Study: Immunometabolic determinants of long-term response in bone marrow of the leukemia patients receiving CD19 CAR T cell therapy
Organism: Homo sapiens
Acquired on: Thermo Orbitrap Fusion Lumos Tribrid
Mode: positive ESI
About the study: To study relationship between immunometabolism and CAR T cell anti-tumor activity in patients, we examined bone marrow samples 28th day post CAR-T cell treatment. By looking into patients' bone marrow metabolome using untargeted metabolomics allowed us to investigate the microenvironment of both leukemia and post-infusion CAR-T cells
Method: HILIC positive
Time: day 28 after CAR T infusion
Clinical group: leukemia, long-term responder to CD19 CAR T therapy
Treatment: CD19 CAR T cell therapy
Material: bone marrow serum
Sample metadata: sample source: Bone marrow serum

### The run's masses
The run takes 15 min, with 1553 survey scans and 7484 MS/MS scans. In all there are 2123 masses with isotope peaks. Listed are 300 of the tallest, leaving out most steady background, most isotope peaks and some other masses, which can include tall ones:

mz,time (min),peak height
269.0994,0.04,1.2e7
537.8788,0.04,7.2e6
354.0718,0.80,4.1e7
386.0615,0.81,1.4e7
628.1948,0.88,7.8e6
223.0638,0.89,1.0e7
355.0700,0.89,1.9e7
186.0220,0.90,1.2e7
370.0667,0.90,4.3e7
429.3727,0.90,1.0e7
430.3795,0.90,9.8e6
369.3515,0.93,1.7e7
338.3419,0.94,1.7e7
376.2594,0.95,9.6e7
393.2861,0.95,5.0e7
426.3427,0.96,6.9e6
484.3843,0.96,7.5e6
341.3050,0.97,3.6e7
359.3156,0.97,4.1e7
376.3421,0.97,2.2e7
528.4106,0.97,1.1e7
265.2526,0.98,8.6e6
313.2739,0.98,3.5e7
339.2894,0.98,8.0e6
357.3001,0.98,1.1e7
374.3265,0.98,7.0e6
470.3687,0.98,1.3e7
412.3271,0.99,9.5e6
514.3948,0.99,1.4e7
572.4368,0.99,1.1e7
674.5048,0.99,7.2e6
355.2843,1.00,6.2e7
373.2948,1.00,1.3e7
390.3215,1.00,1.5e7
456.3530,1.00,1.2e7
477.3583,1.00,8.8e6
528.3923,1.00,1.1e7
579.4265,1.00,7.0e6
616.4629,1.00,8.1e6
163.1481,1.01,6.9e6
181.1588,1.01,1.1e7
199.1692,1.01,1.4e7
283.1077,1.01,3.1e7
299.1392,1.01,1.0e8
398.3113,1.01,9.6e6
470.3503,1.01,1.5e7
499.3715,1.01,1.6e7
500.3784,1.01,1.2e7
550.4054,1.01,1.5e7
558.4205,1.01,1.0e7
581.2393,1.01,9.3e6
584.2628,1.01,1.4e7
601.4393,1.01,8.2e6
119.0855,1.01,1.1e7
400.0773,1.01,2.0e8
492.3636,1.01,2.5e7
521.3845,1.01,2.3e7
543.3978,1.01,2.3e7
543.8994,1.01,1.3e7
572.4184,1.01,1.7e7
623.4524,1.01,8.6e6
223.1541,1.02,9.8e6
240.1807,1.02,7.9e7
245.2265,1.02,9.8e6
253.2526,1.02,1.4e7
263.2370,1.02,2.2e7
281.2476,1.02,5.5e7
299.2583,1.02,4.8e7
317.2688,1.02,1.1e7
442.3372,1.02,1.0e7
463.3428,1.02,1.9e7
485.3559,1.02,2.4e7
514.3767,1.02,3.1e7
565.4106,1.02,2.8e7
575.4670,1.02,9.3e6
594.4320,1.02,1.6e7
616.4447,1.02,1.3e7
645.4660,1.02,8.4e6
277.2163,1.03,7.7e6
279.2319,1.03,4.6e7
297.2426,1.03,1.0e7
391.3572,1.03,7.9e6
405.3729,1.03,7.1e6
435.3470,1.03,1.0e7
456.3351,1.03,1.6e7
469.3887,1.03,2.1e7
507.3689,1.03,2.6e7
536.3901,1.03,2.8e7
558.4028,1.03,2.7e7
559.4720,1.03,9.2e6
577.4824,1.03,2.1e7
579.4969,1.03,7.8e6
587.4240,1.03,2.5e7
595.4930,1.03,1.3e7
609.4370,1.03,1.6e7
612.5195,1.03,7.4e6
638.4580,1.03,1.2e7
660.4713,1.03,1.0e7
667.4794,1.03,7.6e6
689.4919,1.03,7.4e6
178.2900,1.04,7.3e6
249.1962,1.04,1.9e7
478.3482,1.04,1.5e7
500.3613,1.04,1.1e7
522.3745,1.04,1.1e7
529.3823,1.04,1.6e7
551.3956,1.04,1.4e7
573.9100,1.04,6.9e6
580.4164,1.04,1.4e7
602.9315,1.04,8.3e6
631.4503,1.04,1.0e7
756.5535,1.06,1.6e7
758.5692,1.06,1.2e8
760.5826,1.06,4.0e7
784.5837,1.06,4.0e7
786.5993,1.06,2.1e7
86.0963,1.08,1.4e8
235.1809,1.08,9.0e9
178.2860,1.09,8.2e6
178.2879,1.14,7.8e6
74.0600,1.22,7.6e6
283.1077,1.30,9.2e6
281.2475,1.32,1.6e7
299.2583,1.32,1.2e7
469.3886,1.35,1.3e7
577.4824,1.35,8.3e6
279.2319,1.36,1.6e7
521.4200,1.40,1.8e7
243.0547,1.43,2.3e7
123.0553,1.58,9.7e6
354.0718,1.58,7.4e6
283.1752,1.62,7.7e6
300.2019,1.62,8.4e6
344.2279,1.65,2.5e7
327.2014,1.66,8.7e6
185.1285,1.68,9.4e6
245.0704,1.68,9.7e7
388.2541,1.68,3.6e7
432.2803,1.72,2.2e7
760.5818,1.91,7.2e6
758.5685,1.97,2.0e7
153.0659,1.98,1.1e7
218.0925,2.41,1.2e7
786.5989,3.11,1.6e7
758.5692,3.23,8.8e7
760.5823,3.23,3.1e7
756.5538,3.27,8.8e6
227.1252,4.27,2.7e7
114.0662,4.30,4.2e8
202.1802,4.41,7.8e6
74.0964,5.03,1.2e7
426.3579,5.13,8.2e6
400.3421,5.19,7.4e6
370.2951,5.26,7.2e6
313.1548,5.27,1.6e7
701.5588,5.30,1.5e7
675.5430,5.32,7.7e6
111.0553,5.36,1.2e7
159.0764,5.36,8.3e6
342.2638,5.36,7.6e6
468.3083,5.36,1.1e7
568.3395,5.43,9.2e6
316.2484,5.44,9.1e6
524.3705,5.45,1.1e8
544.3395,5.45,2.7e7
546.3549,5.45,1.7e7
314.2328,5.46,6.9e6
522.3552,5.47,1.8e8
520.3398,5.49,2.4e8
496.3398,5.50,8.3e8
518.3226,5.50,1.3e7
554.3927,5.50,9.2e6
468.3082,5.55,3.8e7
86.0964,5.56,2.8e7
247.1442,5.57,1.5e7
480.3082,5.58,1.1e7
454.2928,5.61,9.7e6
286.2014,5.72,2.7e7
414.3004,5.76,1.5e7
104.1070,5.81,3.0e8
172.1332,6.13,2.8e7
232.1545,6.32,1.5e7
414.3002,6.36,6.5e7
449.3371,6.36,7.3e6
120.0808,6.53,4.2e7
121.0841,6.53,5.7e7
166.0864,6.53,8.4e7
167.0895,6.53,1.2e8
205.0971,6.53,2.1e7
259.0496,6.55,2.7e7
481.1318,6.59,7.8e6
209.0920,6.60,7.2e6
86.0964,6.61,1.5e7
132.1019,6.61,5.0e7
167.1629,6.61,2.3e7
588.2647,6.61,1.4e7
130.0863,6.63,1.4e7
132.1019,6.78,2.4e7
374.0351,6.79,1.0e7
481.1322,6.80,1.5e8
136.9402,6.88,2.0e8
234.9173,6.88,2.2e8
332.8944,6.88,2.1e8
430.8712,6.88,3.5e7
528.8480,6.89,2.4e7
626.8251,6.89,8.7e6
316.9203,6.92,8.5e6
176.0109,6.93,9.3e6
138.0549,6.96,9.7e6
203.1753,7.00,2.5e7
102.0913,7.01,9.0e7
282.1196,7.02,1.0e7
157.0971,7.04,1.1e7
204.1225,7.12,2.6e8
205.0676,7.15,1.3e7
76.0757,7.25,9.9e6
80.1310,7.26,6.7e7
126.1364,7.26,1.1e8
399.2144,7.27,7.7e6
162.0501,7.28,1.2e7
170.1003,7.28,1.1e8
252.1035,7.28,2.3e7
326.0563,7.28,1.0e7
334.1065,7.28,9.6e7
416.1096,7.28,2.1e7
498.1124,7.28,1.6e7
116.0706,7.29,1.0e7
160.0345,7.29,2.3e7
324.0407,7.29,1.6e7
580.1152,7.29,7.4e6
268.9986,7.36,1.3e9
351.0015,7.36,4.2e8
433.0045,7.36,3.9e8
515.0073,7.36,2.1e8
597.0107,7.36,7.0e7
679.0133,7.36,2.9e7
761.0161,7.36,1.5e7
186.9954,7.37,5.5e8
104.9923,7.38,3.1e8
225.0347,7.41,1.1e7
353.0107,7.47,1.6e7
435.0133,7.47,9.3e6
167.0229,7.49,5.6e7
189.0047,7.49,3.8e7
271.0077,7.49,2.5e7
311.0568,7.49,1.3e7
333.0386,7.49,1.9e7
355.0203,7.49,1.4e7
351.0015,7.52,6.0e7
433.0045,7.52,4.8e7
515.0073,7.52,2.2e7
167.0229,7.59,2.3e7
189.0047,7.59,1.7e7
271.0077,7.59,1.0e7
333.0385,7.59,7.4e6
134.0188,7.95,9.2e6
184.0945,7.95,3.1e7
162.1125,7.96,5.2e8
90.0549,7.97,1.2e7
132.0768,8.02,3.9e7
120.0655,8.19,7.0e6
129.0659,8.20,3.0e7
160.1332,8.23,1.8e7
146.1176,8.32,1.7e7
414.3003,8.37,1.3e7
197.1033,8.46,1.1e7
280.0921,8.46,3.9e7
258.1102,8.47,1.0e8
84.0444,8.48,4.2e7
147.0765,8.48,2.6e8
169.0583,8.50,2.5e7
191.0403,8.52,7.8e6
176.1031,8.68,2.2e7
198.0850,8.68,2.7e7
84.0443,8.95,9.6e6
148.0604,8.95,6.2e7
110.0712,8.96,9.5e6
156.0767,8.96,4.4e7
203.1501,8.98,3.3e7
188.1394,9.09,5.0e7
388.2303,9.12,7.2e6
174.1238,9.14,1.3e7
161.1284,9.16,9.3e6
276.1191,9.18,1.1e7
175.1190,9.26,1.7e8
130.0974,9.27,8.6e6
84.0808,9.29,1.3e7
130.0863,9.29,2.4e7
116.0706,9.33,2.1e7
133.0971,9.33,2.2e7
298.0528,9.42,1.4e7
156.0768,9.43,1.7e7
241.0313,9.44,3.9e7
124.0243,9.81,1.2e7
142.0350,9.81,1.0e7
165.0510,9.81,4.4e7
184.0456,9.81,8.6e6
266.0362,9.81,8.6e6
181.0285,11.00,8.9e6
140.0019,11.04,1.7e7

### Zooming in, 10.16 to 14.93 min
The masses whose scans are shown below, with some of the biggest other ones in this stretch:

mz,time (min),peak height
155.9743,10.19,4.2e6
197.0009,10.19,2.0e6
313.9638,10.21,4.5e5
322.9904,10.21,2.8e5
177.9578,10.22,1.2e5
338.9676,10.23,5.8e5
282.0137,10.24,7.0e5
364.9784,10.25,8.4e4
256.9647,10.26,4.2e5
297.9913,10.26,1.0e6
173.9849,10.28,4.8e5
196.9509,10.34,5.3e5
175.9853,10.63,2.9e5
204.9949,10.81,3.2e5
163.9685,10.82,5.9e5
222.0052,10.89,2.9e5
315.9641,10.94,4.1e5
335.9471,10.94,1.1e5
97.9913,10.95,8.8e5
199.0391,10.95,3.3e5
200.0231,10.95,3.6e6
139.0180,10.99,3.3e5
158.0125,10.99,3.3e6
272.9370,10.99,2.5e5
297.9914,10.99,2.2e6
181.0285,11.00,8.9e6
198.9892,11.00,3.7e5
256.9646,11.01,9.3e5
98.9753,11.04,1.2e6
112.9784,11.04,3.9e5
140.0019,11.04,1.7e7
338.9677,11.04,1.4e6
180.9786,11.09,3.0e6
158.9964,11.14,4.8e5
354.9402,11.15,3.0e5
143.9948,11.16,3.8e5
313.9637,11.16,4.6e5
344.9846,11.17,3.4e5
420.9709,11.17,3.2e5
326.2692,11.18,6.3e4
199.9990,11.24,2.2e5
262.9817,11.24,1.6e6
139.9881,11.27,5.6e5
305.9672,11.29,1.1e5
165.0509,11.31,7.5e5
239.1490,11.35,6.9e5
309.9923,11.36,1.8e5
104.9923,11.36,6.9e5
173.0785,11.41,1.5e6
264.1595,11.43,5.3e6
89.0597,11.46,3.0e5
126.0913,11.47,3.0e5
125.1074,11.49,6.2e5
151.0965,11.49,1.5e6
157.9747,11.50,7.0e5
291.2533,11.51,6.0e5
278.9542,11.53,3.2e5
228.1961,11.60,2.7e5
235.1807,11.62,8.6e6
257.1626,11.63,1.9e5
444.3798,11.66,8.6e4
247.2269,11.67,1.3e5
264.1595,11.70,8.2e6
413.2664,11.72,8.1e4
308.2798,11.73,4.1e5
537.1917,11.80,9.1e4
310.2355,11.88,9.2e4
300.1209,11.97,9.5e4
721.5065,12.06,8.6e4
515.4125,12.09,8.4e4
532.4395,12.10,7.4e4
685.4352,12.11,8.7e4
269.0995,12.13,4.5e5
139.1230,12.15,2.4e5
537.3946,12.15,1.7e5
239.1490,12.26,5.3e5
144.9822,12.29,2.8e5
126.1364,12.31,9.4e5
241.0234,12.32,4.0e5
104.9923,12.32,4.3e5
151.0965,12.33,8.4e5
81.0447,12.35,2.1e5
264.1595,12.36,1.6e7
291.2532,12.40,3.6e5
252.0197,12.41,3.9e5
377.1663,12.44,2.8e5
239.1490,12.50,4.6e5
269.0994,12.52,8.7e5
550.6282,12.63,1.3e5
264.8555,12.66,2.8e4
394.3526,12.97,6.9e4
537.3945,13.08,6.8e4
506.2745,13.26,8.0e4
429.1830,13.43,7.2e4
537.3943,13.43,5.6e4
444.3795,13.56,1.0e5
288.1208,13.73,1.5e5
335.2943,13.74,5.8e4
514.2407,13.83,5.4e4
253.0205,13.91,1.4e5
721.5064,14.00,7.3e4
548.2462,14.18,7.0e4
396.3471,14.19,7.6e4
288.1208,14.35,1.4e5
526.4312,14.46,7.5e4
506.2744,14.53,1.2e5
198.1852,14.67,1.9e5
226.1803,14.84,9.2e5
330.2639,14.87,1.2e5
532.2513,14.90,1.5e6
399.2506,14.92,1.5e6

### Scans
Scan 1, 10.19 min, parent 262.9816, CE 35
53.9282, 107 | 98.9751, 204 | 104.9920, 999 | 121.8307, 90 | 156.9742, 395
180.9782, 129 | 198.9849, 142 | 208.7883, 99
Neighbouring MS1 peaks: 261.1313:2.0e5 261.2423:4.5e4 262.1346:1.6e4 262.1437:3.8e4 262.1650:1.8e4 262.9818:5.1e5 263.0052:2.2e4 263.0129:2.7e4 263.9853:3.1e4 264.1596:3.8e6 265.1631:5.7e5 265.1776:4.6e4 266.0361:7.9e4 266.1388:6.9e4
Reads as inorganic or metal-containing ion. A better scan would help confirm this. (p = 0.78)

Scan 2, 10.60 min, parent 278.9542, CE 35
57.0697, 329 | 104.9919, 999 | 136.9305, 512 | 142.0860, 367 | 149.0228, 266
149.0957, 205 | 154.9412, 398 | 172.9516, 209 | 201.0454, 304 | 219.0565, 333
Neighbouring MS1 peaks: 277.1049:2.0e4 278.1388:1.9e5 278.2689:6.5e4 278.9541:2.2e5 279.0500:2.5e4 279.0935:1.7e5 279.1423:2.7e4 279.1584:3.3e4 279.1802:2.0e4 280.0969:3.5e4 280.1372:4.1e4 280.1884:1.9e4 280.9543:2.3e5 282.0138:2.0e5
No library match. Formula: undetermined. Low-mass fragments fit 57.0697 C4H9+. The spectrum may be mixed.

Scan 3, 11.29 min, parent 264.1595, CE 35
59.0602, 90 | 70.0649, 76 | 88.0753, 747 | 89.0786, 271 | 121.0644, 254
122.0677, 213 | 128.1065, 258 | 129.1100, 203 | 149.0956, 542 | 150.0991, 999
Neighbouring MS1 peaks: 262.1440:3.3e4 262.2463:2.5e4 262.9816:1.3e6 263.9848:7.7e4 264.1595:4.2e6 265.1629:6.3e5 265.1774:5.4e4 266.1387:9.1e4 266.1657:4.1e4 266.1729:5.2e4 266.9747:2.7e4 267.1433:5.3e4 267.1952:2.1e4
C15H22NO3+; most likely C15H21NO3 as [M+H]+. No structure assigned. (p = 0.96).
Assigned peaks:
m/z 70.0649 C4H8N+
m/z 88.0753 C4H10NO+
m/z 121.0644 C8H9O+
m/z 128.1065 C7H14NO+
m/z 149.0956 C10H13O+
Chance of each structure for C15H21NO3 [M+H]+:
1-(4-methoxyphenyl)-2-methyl-2-morpholin-4-ylpropan-1-one, COc1ccc(C(=O)C(C)(C)N2CCOCC2)cc1: 0.27
1-(3-methoxyphenyl)-2-methyl-2-morpholin-4-ylpropan-1-one, COc1cccc(C(=O)C(C)(C)N2CCOCC2)c1: 0.05
2-(4-methoxyphenyl)-2-methyl-1-morpholin-4-ylpropan-1-one, COc1ccc(C(C)(C)C(=O)N2CCOCC2)cc1: 0.04
something else: 0.64

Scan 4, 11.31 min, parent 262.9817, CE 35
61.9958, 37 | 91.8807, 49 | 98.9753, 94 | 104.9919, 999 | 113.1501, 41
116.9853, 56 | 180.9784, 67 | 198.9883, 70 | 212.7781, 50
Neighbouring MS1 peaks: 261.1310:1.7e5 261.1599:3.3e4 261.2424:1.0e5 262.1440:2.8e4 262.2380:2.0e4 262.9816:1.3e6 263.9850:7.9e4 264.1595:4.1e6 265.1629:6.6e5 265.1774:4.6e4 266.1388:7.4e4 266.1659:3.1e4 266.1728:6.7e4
Reads as inorganic or metal-containing ion. A better scan would help confirm this. (p = 0.78)

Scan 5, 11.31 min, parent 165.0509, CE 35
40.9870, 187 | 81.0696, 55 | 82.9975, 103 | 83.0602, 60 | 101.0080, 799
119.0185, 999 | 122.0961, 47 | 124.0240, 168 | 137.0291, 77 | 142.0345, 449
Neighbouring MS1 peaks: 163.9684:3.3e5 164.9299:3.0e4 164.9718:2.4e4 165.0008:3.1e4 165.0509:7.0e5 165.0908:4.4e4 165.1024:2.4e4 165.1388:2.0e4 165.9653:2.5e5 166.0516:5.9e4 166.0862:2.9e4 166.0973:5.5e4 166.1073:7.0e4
Reads as magnesium adduct ion (MgC6H9N2O2+). (p = 0.65)

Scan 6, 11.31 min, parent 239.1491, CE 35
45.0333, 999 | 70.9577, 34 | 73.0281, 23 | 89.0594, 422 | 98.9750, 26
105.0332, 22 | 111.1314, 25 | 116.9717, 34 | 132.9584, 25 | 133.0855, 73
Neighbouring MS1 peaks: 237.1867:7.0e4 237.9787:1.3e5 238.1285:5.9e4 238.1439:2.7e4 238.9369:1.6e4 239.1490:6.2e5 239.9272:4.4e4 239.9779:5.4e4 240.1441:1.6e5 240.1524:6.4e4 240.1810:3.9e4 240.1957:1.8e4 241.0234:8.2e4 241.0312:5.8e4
Likely pentaethylene glycol, OCCOCCOCCOCCOCCO or a close isomer (C10H22O6, [M+H]+). (p = 0.79). Likely class: Organooxygen compounds.
Assigned peaks:
m/z 45.0333 C2H5O+
m/z 89.0594 C4H9O2+
m/z 133.0855 C6H13O3+
Chance of each structure for C10H22O6 [M+H]+:
pentaethylene glycol, OCCOCCOCCOCCOCCO: 0.48
something else: 0.52

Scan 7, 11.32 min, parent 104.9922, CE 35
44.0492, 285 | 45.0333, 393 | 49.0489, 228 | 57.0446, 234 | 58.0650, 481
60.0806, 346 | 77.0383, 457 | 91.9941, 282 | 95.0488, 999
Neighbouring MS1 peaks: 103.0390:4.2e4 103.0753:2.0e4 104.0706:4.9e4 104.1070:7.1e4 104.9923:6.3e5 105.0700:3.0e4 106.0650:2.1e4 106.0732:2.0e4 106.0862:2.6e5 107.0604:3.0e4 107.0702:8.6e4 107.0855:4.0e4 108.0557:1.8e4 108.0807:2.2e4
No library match. Formula: undetermined.

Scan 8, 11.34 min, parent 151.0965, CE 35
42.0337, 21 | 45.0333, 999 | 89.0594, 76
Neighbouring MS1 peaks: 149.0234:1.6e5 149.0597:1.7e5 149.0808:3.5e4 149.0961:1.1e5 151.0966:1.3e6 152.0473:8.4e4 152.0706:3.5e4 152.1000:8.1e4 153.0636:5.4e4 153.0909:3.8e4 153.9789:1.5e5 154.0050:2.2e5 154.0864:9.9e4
[M+H]+ of C6H14O4, probably Triethylene glycol, OCCOCCOCCO. (p = 0.77). Likely class: Organooxygen compounds.
Assigned peaks:
m/z 45.0333 C2H5O+
m/z 89.0594 C4H9O2+ (*CCOCCO)
Chance of each structure for C6H14O4 [M+H]+:
Triethylene glycol, OCCOCCOCCO: 0.77
something else: 0.23

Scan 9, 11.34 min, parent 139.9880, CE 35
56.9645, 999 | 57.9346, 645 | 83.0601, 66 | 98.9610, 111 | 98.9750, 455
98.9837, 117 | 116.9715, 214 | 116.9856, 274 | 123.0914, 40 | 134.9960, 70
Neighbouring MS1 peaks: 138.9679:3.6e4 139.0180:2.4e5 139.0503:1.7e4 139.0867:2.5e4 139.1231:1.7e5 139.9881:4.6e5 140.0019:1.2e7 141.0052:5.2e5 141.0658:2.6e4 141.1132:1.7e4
Reads as inorganic or metal-containing ion. (p = 0.80) The spectrum may be mixed.

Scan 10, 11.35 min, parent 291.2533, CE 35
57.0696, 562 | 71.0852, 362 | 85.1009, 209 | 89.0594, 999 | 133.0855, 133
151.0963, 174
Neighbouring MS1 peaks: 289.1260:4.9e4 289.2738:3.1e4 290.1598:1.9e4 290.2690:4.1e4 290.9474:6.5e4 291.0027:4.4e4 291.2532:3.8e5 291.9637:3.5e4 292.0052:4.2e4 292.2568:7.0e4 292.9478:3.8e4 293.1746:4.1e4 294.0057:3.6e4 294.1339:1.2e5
Likely 2-[2-(2-decoxyethoxy)ethoxy]ethanol, CCCCCCCCCCOCCOCCOCCO or a close isomer (C16H34O4, [M+H]+). (p = 0.73). Likely class: Organooxygen compounds.
Assigned peaks:
m/z 57.0696 C4H9+
m/z 71.0852 C5H11+
m/z 85.1009 C6H13+
m/z 151.0963 C6H15O4+

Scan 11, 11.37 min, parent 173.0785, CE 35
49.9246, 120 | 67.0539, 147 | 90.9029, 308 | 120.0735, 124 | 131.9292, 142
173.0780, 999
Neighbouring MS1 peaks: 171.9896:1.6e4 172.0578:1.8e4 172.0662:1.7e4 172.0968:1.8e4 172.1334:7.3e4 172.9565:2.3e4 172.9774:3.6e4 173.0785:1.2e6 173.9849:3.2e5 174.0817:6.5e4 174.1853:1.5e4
Tentative composition C6H14NaO4+. A better scan would help confirm this.

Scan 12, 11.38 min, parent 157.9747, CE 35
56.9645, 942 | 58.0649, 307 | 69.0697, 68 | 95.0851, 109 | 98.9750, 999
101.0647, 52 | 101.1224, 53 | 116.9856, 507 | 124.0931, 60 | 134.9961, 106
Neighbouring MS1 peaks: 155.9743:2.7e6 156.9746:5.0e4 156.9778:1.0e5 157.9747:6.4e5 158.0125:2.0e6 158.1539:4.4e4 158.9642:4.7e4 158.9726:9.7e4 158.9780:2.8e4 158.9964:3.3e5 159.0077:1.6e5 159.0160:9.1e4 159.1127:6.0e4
Reads as inorganic or metal-containing ion. (p = 0.80) The spectrum may be mixed.

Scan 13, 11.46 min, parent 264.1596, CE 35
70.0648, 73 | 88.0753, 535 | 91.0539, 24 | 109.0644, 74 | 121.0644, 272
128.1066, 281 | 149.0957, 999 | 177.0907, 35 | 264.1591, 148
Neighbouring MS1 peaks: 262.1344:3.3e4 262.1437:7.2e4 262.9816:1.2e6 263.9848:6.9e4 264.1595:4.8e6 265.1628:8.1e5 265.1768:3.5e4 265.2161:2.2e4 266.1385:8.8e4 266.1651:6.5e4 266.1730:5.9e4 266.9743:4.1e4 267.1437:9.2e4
The ion is C15H22NO3+. (p = 1.00). Likely class: Organooxygen compounds.
Assigned peaks:
m/z 70.0648 C4H8N+
m/z 88.0753 C4H10NO+
m/z 109.0644 C7H9O+
m/z 121.0644 C8H9O+
m/z 128.1066 C7H14NO+
m/z 149.0957 C10H13O+
m/z 264.1591 precursor

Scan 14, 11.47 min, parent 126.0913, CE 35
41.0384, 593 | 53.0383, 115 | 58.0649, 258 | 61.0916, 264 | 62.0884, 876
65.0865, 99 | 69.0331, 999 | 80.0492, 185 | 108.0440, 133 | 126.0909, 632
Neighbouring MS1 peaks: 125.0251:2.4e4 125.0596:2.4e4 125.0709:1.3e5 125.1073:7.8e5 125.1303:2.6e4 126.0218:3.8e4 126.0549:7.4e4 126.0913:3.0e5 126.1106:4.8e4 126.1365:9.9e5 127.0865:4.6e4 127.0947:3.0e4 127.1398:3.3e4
The ion is C7H12NO+. (p = 0.96).
Assigned peaks:
m/z 41.0384 C3H5+ loss of C4H7NO
m/z 53.0383 C4H5+ loss of C3H7NO
m/z 58.0649 C3H8N+ loss of C4H4O
m/z 69.0331 C4H5O+ loss of C3H7N
m/z 80.0492 C5H6N+ loss of C2H6O
m/z 126.0909 precursor
Chance of each structure for C7H13NO2 [M+H-H2O]+:
N-(2-Hydroxypropyl)methacrylamide, C=C(C)C(=O)NCC(C)O: 0.27
something else: 0.73

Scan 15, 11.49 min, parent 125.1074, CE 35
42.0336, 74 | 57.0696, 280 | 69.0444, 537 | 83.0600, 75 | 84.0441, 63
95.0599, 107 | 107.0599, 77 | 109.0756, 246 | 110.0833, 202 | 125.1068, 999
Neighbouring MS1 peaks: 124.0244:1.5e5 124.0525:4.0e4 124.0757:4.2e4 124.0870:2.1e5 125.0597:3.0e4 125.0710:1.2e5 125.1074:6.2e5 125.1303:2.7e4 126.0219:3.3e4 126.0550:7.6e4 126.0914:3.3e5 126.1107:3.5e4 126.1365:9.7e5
The ion is C7H13N2+. (p = 1.00). Likely class: Azoles.
Assigned peaks:
m/z 42.0336 C2H4N+ loss of C5H9N
m/z 57.0696 C4H9+ loss of C3H4N2
m/z 69.0444 C3H5N2+ loss of C4H8
m/z 83.0600 C4H7N2+ loss of C3H6
m/z 95.0599 C5H7N2+ loss of C2H6
m/z 109.0756 C6H9N2+ loss of CH4
m/z 125.1068 precursor

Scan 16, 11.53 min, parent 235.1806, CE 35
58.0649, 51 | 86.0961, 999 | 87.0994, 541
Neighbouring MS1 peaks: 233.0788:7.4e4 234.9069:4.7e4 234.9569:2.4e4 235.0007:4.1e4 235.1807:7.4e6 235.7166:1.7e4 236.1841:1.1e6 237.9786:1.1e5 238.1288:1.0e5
C14H23N2O+; most likely C14H22N2O as [M+H]+. No structure assigned. (p = 0.99). Likely class: Benzene and substituted derivatives.
Assigned peaks:
m/z 58.0649 C3H8N+
m/z 86.0961 C5H12N+

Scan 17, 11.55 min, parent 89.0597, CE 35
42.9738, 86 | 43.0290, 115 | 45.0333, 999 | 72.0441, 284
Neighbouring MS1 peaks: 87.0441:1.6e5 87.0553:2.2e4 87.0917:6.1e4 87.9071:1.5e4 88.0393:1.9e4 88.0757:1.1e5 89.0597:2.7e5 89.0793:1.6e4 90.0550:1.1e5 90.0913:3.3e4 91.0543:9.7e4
The ion is C4H9O2+. Possibly formed in the source. (p = 1.00).
Assigned peaks:
m/z 45.0333 C2H5O+ loss of C2H4O

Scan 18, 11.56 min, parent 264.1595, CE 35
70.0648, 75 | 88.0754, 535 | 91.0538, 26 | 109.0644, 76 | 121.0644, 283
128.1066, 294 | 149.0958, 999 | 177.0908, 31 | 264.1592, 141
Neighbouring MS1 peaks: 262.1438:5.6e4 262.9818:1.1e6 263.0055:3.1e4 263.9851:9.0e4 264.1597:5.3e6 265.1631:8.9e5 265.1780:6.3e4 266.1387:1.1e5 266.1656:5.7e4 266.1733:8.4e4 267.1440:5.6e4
The ion is C15H22NO3+. (p = 1.00). Likely class: Organooxygen compounds.
Assigned peaks:
m/z 70.0648 C4H8N+
m/z 88.0754 C4H10NO+
m/z 109.0644 C7H9O+
m/z 121.0644 C8H9O+
m/z 128.1066 C7H14NO+
m/z 149.0958 C10H13O+
m/z 264.1592 precursor

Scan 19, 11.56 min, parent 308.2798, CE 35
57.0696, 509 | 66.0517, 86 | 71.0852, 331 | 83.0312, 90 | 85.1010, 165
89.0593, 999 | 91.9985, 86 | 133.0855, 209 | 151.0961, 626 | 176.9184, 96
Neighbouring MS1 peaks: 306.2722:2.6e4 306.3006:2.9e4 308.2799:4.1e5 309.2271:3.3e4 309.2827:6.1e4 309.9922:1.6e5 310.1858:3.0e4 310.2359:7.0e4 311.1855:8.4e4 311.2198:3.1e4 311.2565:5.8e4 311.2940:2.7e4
C16H38NO4+; most likely C16H34O4 as [M+NH4]+. No structure assigned. (p = 0.95). Likely class: Organooxygen compounds.
Assigned peaks:
m/z 57.0696 C4H9+
m/z 71.0852 C5H11+
m/z 85.1010 C6H13+
m/z 151.0961 C6H15O4+
Chance of each structure for C16H34O4 [M+NH4]+:
2-[2-(2-decoxyethoxy)ethoxy]ethanol, CCCCCCCCCCOCCOCCOCCO: 0.49
2-[2-[2-(8-methylnonoxy)ethoxy]ethoxy]ethanol, CC(C)CCCCCCCOCCOCCOCCO: 0.14
2-[2-[2-(3-methylnonoxy)ethoxy]ethoxy]ethanol, CCCCCCC(C)CCOCCOCCOCCO: 0.06
2-[2-[2-(7-methylnonoxy)ethoxy]ethoxy]ethanol, CCC(C)CCCCCCOCCOCCOCCO: 0.04
something else: 0.27

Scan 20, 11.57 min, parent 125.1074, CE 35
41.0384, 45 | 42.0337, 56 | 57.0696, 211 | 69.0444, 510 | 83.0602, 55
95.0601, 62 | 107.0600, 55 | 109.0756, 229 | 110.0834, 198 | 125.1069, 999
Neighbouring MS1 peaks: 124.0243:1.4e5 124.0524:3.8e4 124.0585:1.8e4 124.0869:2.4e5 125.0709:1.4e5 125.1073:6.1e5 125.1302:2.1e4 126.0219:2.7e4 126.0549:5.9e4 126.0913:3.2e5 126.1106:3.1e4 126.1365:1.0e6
The ion is C7H13N2+. (p = 1.00). Likely class: Azoles.
Assigned peaks:
m/z 41.0384 C3H5+ loss of C4H8N2
m/z 42.0337 C2H4N+ loss of C5H9N
m/z 57.0696 C4H9+ loss of C3H4N2
m/z 69.0444 C3H5N2+ loss of C4H8
m/z 83.0602 C4H7N2+ loss of C3H6
m/z 95.0601 C5H7N2+ loss of C2H6
m/z 109.0756 C6H9N2+ loss of CH4
m/z 125.1069 precursor

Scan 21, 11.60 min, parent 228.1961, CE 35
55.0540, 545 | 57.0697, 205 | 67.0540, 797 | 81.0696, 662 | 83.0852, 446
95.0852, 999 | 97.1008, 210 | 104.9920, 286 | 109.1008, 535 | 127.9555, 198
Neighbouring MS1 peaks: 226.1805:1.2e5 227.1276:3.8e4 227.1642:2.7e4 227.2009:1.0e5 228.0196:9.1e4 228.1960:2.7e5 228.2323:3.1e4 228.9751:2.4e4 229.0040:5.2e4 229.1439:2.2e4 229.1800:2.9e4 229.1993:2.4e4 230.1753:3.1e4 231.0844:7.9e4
The ion is C13H26NO2+. (p = 1.00).
Assigned peaks:
m/z 55.0540 C4H7+
m/z 57.0697 C4H9+
m/z 67.0540 C5H7+
m/z 81.0696 C6H9+
m/z 83.0852 C6H11+
m/z 95.0852 C7H11+
m/z 97.1008 C7H13+
m/z 109.1008 C8H13+
Chance of each structure for C13H25NO2 [M+H]+:
13-aminotridec-8-enoic acid, NCCCCC=CCCCCCCC(=O)O: 0.17
12-oxotridecanamide, CC(=O)CCCCCCCCCCC(N)=O: 0.17
something else: 0.66

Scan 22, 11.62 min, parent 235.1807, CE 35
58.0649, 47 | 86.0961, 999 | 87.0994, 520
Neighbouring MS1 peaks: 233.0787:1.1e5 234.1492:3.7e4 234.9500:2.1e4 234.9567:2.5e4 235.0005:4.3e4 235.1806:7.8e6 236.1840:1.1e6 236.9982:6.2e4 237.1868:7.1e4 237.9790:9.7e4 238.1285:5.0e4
C14H23N2O+; most likely C14H22N2O as [M+H]+. No structure assigned. (p = 0.99). Likely class: Benzene and substituted derivatives.
Assigned peaks:
m/z 58.0649 C3H8N+
m/z 86.0961 C5H12N+

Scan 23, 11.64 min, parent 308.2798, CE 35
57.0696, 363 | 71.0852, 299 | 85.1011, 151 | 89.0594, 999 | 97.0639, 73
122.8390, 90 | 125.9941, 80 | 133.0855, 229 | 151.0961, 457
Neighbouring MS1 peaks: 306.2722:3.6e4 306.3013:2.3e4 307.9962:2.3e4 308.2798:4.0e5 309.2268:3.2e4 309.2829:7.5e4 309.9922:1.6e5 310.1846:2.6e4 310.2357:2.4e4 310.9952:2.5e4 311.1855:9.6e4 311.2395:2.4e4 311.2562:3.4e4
C16H38NO4+; most likely C16H34O4 as [M+NH4]+. No structure assigned. (p = 0.95). Likely class: Organooxygen compounds.
Assigned peaks:
m/z 57.0696 C4H9+
m/z 71.0852 C5H11+
m/z 85.1011 C6H13+
m/z 97.0639 C6H9O+
m/z 151.0961 C6H15O4+
Chance of each structure for C16H34O4 [M+NH4]+:
2-[2-(2-decoxyethoxy)ethoxy]ethanol, CCCCCCCCCCOCCOCCOCCO: 0.49
2-[2-[2-(8-methylnonoxy)ethoxy]ethoxy]ethanol, CC(C)CCCCCCCOCCOCCOCCO: 0.14
2-[2-[2-(3-methylnonoxy)ethoxy]ethoxy]ethanol, CCCCCCC(C)CCOCCOCCOCCO: 0.06
2-[2-[2-(7-methylnonoxy)ethoxy]ethoxy]ethanol, CCC(C)CCCCCCOCCOCCOCCO: 0.04
something else: 0.27

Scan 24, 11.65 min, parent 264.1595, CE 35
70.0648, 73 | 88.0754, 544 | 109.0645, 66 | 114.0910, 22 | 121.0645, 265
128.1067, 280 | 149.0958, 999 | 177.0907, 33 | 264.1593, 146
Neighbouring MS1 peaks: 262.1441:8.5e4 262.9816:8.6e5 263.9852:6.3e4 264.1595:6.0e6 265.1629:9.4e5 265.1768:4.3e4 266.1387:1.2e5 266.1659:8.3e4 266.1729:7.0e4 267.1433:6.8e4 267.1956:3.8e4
C15H22NO3+; most likely C15H21NO3 as [M+H]+. No structure assigned. (p = 0.99). Likely class: Organooxygen compounds.
Assigned peaks:
m/z 70.0648 C4H8N+
m/z 88.0754 C4H10NO+
m/z 109.0645 C7H9O+
m/z 121.0645 C8H9O+
m/z 128.1067 C7H14NO+
m/z 149.0958 C10H13O+
m/z 264.1593 precursor
Chance of each structure for C15H21NO3 [M+H]+:
1-(4-methoxyphenyl)-2-methyl-2-morpholin-4-ylpropan-1-one, COc1ccc(C(=O)C(C)(C)N2CCOCC2)cc1: 0.49
1-(3-methoxyphenyl)-2-methyl-2-morpholin-4-ylpropan-1-one, COc1cccc(C(=O)C(C)(C)N2CCOCC2)c1: 0.26
something else: 0.25

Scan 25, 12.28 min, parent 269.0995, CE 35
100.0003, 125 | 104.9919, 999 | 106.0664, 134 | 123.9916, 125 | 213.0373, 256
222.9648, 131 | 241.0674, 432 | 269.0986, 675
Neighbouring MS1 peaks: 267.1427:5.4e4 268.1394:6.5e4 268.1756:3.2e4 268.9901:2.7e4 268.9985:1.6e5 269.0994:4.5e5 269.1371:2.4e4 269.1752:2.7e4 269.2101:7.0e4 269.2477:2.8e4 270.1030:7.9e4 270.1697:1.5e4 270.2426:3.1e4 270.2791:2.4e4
The ion is C17H17OS+. A better scan would help confirm this. Much of the strong signal is not assigned to this ion.

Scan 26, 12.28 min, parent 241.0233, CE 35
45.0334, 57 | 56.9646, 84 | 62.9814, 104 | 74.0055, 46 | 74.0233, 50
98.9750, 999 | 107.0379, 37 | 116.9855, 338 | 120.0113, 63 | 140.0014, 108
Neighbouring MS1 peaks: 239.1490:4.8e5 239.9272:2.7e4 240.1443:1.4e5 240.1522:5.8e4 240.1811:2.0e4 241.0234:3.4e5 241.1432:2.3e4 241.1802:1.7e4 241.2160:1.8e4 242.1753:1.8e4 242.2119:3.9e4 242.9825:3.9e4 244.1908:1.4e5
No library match. Formula: undetermined. Low-mass fragments fit 74.0233 C2H4NO2+, 45.0334 C2H5O+.

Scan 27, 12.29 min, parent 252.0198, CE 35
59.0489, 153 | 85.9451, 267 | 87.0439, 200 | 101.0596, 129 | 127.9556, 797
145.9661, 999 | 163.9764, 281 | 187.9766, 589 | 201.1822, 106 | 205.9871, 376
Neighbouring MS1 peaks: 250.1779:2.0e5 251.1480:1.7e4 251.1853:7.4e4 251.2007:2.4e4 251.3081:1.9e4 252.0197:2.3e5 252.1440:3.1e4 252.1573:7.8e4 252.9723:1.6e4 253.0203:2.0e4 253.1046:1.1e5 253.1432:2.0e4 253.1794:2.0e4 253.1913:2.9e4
Reads as inorganic or metal-containing ion. (p = 0.80)

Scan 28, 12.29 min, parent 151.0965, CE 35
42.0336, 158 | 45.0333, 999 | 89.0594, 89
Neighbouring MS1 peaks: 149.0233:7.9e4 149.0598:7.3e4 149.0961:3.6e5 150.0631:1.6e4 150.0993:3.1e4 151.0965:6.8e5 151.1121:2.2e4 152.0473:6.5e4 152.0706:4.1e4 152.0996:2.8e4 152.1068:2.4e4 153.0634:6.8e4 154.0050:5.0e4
[M+H]+ of C6H14O4, probably Triethylene glycol, OCCOCCOCCO. (p = 0.77). Likely class: Organooxygen compounds.
Assigned peaks:
m/z 45.0333 C2H5O+
m/z 89.0594 C4H9O2+ (*CCOCCO)
Chance of each structure for C6H14O4 [M+H]+:
Triethylene glycol, OCCOCCOCCO: 0.77
something else: 0.23

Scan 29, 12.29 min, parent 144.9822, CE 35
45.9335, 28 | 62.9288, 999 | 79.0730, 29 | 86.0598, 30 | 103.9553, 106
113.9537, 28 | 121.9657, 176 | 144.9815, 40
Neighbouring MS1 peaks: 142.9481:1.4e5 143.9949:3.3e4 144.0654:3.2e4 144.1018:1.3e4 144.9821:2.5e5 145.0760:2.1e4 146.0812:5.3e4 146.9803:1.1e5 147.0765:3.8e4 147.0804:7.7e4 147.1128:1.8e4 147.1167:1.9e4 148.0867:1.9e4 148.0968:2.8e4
Reads as inorganic or metal-containing ion. (p = 0.80)

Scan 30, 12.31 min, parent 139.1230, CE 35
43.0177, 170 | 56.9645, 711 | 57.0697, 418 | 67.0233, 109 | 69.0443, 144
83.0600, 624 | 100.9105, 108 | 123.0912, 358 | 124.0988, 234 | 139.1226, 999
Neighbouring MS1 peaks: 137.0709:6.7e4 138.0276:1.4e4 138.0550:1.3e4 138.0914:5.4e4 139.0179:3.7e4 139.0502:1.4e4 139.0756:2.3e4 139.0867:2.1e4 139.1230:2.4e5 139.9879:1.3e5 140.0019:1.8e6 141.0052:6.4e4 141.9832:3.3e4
The ion is C8H15N2+. (p = 1.00).
Assigned peaks:
m/z 57.0697 C4H9+ loss of C4H6N2
m/z 69.0443 C3H5N2+ loss of C5H10
m/z 83.0600 C4H7N2+ loss of C4H8
m/z 123.0912 C7H11N2+ loss of CH4
m/z 139.1226 precursor

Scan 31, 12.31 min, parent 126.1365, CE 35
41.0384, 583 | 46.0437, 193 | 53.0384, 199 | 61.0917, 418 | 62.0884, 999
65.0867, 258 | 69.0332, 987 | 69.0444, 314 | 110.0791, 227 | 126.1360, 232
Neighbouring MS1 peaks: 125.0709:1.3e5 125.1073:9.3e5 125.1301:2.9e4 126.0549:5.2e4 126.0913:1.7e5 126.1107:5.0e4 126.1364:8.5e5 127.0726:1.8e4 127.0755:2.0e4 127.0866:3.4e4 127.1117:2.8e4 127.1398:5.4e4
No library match. Formula: undetermined.

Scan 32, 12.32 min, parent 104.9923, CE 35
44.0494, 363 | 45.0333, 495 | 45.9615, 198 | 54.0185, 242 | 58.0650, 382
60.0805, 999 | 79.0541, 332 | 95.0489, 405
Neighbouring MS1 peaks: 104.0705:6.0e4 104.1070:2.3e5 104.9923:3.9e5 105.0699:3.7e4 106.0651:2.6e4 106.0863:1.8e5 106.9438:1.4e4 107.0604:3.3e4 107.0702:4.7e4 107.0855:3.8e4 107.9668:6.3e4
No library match. Formula: undetermined.

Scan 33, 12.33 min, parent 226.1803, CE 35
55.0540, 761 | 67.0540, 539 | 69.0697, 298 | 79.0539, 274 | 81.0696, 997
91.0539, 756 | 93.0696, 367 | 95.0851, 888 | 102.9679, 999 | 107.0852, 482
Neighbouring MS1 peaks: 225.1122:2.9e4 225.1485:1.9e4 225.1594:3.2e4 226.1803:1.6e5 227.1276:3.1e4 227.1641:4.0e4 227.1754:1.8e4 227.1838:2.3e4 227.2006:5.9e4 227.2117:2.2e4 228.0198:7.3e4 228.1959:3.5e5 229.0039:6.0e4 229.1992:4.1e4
The ion is C13H24NO2+. (p = 0.94).
Assigned peaks:
m/z 55.0540 C4H7+
m/z 67.0540 C5H7+
m/z 69.0697 C5H9+
m/z 79.0539 C6H7+
m/z 81.0696 C6H9+
m/z 91.0539 C7H7+
m/z 93.0696 C7H9+
m/z 95.0851 C7H11+
m/z 107.0852 C8H11+

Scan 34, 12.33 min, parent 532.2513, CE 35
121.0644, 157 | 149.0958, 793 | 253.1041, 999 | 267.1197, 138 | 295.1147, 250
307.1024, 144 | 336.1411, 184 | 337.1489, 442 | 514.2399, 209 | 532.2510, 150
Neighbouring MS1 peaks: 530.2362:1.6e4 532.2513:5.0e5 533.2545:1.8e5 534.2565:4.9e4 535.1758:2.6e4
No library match. Ranked ion formulas (unconfirmed): C26H39NNaO9+, score 0.78. Top candidate: [M+Na]+ of C26H39NO9. Under C26H39NNaO9+: assigned ions: 514.2399 C26H37NNaO8+, 337.1489 C14H25O9+, 336.1411 C15H23NNaO6+, 295.1147 C13H20NaO6+, 267.1197 C12H20NaO5+, 253.1041 C11H18NaO5+, 149.0958 C10H13O+, 121.0644 C8H9O+. Mass differences fit H2O to 514.2399.

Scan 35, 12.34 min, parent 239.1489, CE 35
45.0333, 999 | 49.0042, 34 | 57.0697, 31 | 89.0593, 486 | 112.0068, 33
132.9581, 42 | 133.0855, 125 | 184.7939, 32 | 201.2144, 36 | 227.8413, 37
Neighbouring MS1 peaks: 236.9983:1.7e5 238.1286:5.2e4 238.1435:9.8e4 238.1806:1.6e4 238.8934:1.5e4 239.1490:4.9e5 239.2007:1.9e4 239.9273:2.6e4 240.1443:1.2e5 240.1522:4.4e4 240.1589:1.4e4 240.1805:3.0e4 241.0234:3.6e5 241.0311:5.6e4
Likely pentaethylene glycol, OCCOCCOCCOCCOCCO or a close isomer (C10H22O6, [M+H]+). (p = 0.79). Likely class: Organooxygen compounds.
Assigned peaks:
m/z 45.0333 C2H5O+
m/z 89.0593 C4H9O2+
m/z 133.0855 C6H13O3+
Chance of each structure for C10H22O6 [M+H]+:
pentaethylene glycol, OCCOCCOCCOCCOCCO: 0.48
something else: 0.52

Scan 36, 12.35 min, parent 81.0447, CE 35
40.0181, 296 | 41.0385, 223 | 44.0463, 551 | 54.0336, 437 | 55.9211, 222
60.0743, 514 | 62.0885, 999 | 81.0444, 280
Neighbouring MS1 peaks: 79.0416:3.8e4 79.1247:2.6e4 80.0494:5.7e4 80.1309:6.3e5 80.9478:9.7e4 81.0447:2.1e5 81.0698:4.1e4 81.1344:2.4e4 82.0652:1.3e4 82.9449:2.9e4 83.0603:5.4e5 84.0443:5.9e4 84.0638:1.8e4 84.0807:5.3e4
Tentative composition C4H5N2+. Much of the strong signal is not assigned to this ion.

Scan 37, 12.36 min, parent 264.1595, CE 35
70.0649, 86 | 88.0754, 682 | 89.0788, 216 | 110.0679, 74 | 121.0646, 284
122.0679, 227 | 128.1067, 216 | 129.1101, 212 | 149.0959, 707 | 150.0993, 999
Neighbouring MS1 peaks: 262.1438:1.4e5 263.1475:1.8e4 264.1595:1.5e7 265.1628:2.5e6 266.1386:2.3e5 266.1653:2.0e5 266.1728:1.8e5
C15H22NO3+; most likely C15H21NO3 as [M+H]+. No structure assigned. (p = 0.96).
Assigned peaks:
m/z 70.0649 C4H8N+
m/z 88.0754 C4H10NO+
m/z 121.0646 C8H9O+
m/z 128.1067 C7H14NO+
m/z 149.0959 C10H13O+
Chance of each structure for C15H21NO3 [M+H]+:
1-(4-methoxyphenyl)-2-methyl-2-morpholin-4-ylpropan-1-one, COc1ccc(C(=O)C(C)(C)N2CCOCC2)cc1: 0.27
1-(3-methoxyphenyl)-2-methyl-2-morpholin-4-ylpropan-1-one, COc1cccc(C(=O)C(C)(C)N2CCOCC2)c1: 0.05
2-(4-methoxyphenyl)-2-methyl-1-morpholin-4-ylpropan-1-one, COc1ccc(C(C)(C)C(=O)N2CCOCC2)cc1: 0.04
something else: 0.64

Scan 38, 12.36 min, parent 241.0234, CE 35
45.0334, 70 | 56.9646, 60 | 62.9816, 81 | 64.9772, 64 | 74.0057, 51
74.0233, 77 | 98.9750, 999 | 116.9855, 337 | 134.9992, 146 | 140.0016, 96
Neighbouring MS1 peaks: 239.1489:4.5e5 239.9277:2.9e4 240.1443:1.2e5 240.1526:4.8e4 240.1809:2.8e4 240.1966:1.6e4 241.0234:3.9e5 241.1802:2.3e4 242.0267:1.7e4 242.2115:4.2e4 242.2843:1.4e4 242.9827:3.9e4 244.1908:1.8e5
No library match. Formula: undetermined. Low-mass fragments fit 74.0233 C2H4NO2+, 45.0334 C2H5O+.

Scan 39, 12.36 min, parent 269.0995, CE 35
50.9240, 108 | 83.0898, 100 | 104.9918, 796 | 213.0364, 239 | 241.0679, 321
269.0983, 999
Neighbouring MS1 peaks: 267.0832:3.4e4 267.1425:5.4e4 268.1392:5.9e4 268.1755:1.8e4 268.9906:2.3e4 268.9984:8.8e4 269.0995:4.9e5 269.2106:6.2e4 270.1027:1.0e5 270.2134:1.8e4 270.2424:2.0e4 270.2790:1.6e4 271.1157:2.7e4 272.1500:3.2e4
The ion is C17H17OS+. A better scan would help confirm this.

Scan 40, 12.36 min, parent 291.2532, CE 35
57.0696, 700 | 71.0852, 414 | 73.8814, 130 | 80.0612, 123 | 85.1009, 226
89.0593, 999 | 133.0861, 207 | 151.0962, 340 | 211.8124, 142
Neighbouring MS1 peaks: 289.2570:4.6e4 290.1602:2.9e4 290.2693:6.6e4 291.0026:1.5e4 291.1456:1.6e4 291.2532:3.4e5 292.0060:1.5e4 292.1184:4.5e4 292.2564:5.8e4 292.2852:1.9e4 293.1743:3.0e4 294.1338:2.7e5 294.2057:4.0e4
Likely 2-[2-(2-decoxyethoxy)ethoxy]ethanol, CCCCCCCCCCOCCOCCOCCO or a close isomer (C16H34O4, [M+H]+). (p = 0.72). Likely class: Organooxygen compounds.
Assigned peaks:
m/z 57.0696 C4H9+
m/z 71.0852 C5H11+
m/z 85.1009 C6H13+
m/z 151.0962 C6H15O4+

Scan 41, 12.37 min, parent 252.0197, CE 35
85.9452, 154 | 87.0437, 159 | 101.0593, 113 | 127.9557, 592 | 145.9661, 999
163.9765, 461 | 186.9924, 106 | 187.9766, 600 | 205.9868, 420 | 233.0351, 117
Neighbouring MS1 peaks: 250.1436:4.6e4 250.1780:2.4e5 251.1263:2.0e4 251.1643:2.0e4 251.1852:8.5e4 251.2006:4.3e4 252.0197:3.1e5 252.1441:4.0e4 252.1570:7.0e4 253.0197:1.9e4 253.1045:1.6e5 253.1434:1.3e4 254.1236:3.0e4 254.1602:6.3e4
Reads as inorganic or metal-containing ion. (p = 0.80)

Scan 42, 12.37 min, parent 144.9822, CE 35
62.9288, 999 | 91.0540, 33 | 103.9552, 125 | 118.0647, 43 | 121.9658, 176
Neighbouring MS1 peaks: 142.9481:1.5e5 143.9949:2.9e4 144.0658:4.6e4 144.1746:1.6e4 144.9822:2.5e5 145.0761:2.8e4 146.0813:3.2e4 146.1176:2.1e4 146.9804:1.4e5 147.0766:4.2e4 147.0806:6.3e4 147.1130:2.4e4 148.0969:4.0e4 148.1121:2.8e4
Reads as inorganic or metal-containing ion. (p = 0.65)

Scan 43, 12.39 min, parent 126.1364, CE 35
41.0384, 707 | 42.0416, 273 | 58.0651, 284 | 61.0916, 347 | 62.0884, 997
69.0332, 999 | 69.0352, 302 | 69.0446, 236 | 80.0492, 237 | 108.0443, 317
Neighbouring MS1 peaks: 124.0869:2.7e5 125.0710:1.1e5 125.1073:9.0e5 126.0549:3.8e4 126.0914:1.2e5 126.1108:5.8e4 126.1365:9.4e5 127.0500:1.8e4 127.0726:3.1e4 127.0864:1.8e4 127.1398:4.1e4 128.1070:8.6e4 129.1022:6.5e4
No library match. Formula: undetermined.

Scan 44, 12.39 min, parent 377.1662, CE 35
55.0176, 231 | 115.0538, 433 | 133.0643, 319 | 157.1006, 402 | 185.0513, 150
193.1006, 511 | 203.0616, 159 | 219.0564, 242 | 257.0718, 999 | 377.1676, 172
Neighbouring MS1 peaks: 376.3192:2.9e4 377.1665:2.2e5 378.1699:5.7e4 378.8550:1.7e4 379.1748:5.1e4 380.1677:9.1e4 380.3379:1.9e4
Tentative composition C24H26O2P+.

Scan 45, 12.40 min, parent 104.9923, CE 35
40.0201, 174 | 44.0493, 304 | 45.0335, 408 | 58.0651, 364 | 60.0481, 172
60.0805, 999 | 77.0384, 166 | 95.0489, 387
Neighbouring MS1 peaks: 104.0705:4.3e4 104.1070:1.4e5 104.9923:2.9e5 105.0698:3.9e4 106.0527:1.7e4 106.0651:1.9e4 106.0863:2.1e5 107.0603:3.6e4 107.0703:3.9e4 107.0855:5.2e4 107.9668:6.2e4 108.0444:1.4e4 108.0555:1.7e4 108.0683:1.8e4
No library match. Formula: undetermined.

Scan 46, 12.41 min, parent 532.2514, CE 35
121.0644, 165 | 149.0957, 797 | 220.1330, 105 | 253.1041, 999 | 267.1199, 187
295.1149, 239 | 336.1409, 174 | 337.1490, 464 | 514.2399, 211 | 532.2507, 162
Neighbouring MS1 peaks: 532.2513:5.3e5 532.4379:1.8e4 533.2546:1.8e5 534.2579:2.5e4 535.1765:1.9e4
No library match. Ranked ion formulas (unconfirmed): C26H39NNaO9+, score 0.80. Top candidate: [M+Na]+ of C26H39NO9. Under C26H39NNaO9+: fragment formulas: 514.2399 C26H37NNaO8+, 337.1490 C14H25O9+, 336.1409 C15H23NNaO6+, 295.1149 C13H20NaO6+, 267.1199 C12H20NaO5+, 253.1041 C11H18NaO5+, 220.1330 C13H18NO2+, 149.0957 C10H13O+, 121.0644 C8H9O+. Mass differences fit H2O to 514.2399.

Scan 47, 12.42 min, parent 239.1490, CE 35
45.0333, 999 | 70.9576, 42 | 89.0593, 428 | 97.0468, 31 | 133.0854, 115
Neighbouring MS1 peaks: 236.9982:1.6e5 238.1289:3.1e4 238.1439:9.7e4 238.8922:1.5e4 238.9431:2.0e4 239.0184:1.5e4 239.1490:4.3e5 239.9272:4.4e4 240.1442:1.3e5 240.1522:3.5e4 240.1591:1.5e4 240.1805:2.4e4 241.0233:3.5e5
Likely pentaethylene glycol, OCCOCCOCCOCCOCCO or a close isomer (C10H22O6, [M+H]+). (p = 0.80). Likely class: Organooxygen compounds.
Assigned peaks:
m/z 45.0333 C2H5O+
m/z 89.0593 C4H9O2+
m/z 133.0854 C6H13O3+
Chance of each structure for C10H22O6 [M+H]+:
pentaethylene glycol, OCCOCCOCCOCCOCCO: 0.49
something else: 0.51

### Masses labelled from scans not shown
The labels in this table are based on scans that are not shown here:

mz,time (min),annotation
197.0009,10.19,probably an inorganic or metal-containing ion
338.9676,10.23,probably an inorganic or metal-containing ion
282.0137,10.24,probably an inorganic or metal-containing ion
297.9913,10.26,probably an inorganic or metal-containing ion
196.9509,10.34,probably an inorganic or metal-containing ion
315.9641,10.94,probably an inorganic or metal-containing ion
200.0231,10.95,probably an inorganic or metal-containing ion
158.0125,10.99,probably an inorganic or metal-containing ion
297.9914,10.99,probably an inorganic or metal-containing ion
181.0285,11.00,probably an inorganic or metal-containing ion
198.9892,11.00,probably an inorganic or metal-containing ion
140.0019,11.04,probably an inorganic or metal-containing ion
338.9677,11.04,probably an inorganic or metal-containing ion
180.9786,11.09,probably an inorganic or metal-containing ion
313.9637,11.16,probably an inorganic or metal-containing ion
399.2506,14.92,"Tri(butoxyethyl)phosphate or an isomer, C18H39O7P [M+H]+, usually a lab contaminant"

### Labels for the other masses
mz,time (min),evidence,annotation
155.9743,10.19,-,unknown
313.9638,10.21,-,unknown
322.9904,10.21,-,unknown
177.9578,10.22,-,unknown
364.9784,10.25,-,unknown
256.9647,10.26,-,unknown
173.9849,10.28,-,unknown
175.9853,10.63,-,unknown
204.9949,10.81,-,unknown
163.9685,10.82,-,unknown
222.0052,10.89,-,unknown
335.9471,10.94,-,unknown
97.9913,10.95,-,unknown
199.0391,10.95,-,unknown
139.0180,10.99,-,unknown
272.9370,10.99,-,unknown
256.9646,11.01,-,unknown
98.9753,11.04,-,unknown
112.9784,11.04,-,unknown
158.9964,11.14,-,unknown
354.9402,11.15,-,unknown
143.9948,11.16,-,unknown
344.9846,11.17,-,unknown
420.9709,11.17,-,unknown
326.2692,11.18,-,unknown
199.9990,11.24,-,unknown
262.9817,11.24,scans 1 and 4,probably an inorganic or metal-containing ion
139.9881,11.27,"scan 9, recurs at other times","probably an inorganic or metal-containing ion (perhaps background, or a peak's tail)"
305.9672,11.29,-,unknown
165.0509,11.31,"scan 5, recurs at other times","probably a magnesium adduct ion (perhaps background, or a peak's tail)"
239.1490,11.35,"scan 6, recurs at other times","likely pentaethylene glycol or an isomer, C10H22O6 [M+H]+, usually a lab contaminant (perhaps background, or a peak's tail)"
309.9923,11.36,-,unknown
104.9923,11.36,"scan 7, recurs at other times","unknown (perhaps background, or a peak's tail)"
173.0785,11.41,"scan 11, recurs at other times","tentatively C6H14NaO4+ (perhaps background, or a peak's tail)"
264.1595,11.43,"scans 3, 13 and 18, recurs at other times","probably C15H21NO3 [M+H]+ (perhaps background, or a peak's tail)"
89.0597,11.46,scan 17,C4H9O2+
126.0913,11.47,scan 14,C7H12NO+
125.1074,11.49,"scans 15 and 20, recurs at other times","C7H13N2+ (perhaps background, or a peak's tail)"
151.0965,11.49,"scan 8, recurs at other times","likely Triethylene glycol, C6H14O4 [M+H]+, usually a lab contaminant (perhaps background, or a peak's tail)"
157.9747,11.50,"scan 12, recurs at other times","probably an inorganic or metal-containing ion (perhaps background, or a peak's tail)"
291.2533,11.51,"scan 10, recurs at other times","likely 2-[2-(2-decoxyethoxy)ethoxy]ethanol or an isomer, C16H34O4 [M+H]+, usually a lab contaminant (perhaps background, or a peak's tail)"
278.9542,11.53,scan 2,unknown
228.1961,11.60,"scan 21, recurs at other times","C13H26NO2+ (perhaps background, or a peak's tail)"
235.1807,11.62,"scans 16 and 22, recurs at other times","probably C14H22N2O [M+H]+ (perhaps background, or a peak's tail)"
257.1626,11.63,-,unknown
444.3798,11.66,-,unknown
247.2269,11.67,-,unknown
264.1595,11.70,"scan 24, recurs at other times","probably C15H21NO3 [M+H]+ (perhaps background, or a peak's tail)"
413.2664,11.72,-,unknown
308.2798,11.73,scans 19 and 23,probably C16H34O4 [M+NH4]+
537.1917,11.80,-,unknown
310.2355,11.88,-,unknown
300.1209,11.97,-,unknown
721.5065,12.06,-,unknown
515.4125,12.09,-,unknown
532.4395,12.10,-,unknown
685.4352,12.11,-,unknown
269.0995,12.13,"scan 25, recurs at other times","probably C17H17OS+ (the spectrum may be mixed) (perhaps background, or a peak's tail)"
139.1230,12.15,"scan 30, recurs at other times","C8H15N2+ (perhaps background, or a peak's tail)"
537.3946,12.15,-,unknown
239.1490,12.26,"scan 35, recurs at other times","likely pentaethylene glycol or an isomer, C10H22O6 [M+H]+, usually a lab contaminant (perhaps background, or a peak's tail)"
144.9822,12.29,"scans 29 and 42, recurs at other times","probably an inorganic or metal-containing ion (perhaps background, or a peak's tail)"
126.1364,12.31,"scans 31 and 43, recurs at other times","unknown (perhaps background, or a peak's tail)"
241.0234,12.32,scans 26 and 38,unknown
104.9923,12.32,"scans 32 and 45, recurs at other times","unknown (perhaps background, or a peak's tail)"
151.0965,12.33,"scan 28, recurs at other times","likely Triethylene glycol, C6H14O4 [M+H]+, usually a lab contaminant (perhaps background, or a peak's tail)"
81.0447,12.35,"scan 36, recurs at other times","tentatively C4H5N2+ (the spectrum may be mixed) (perhaps background, or a peak's tail)"
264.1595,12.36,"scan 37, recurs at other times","probably C15H21NO3 [M+H]+ (perhaps background, or a peak's tail)"
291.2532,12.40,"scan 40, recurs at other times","likely 2-[2-(2-decoxyethoxy)ethoxy]ethanol or an isomer, C16H34O4 [M+H]+, usually a lab contaminant (perhaps background, or a peak's tail)"
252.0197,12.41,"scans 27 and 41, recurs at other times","probably an inorganic or metal-containing ion (perhaps background, or a peak's tail)"
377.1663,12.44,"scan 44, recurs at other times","tentatively C24H26O2P+ (perhaps background, or a peak's tail)"
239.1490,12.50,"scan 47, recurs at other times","likely pentaethylene glycol or an isomer, C10H22O6 [M+H]+, usually a lab contaminant (perhaps background, or a peak's tail)"
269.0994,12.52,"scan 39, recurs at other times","probably C17H17OS+ (perhaps background, or a peak's tail)"
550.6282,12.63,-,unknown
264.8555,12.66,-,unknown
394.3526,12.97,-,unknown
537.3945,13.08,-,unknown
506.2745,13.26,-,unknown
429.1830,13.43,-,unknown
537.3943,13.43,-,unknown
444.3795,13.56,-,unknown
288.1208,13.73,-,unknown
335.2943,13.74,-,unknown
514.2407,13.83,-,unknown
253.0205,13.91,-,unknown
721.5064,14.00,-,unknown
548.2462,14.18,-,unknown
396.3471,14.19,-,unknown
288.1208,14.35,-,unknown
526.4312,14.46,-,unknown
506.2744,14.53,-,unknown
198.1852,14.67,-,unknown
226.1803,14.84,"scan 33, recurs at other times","C13H24NO2+ (perhaps background, or a peak's tail)"
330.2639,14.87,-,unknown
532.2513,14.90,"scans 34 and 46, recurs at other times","unknown (perhaps background, or a peak's tail)"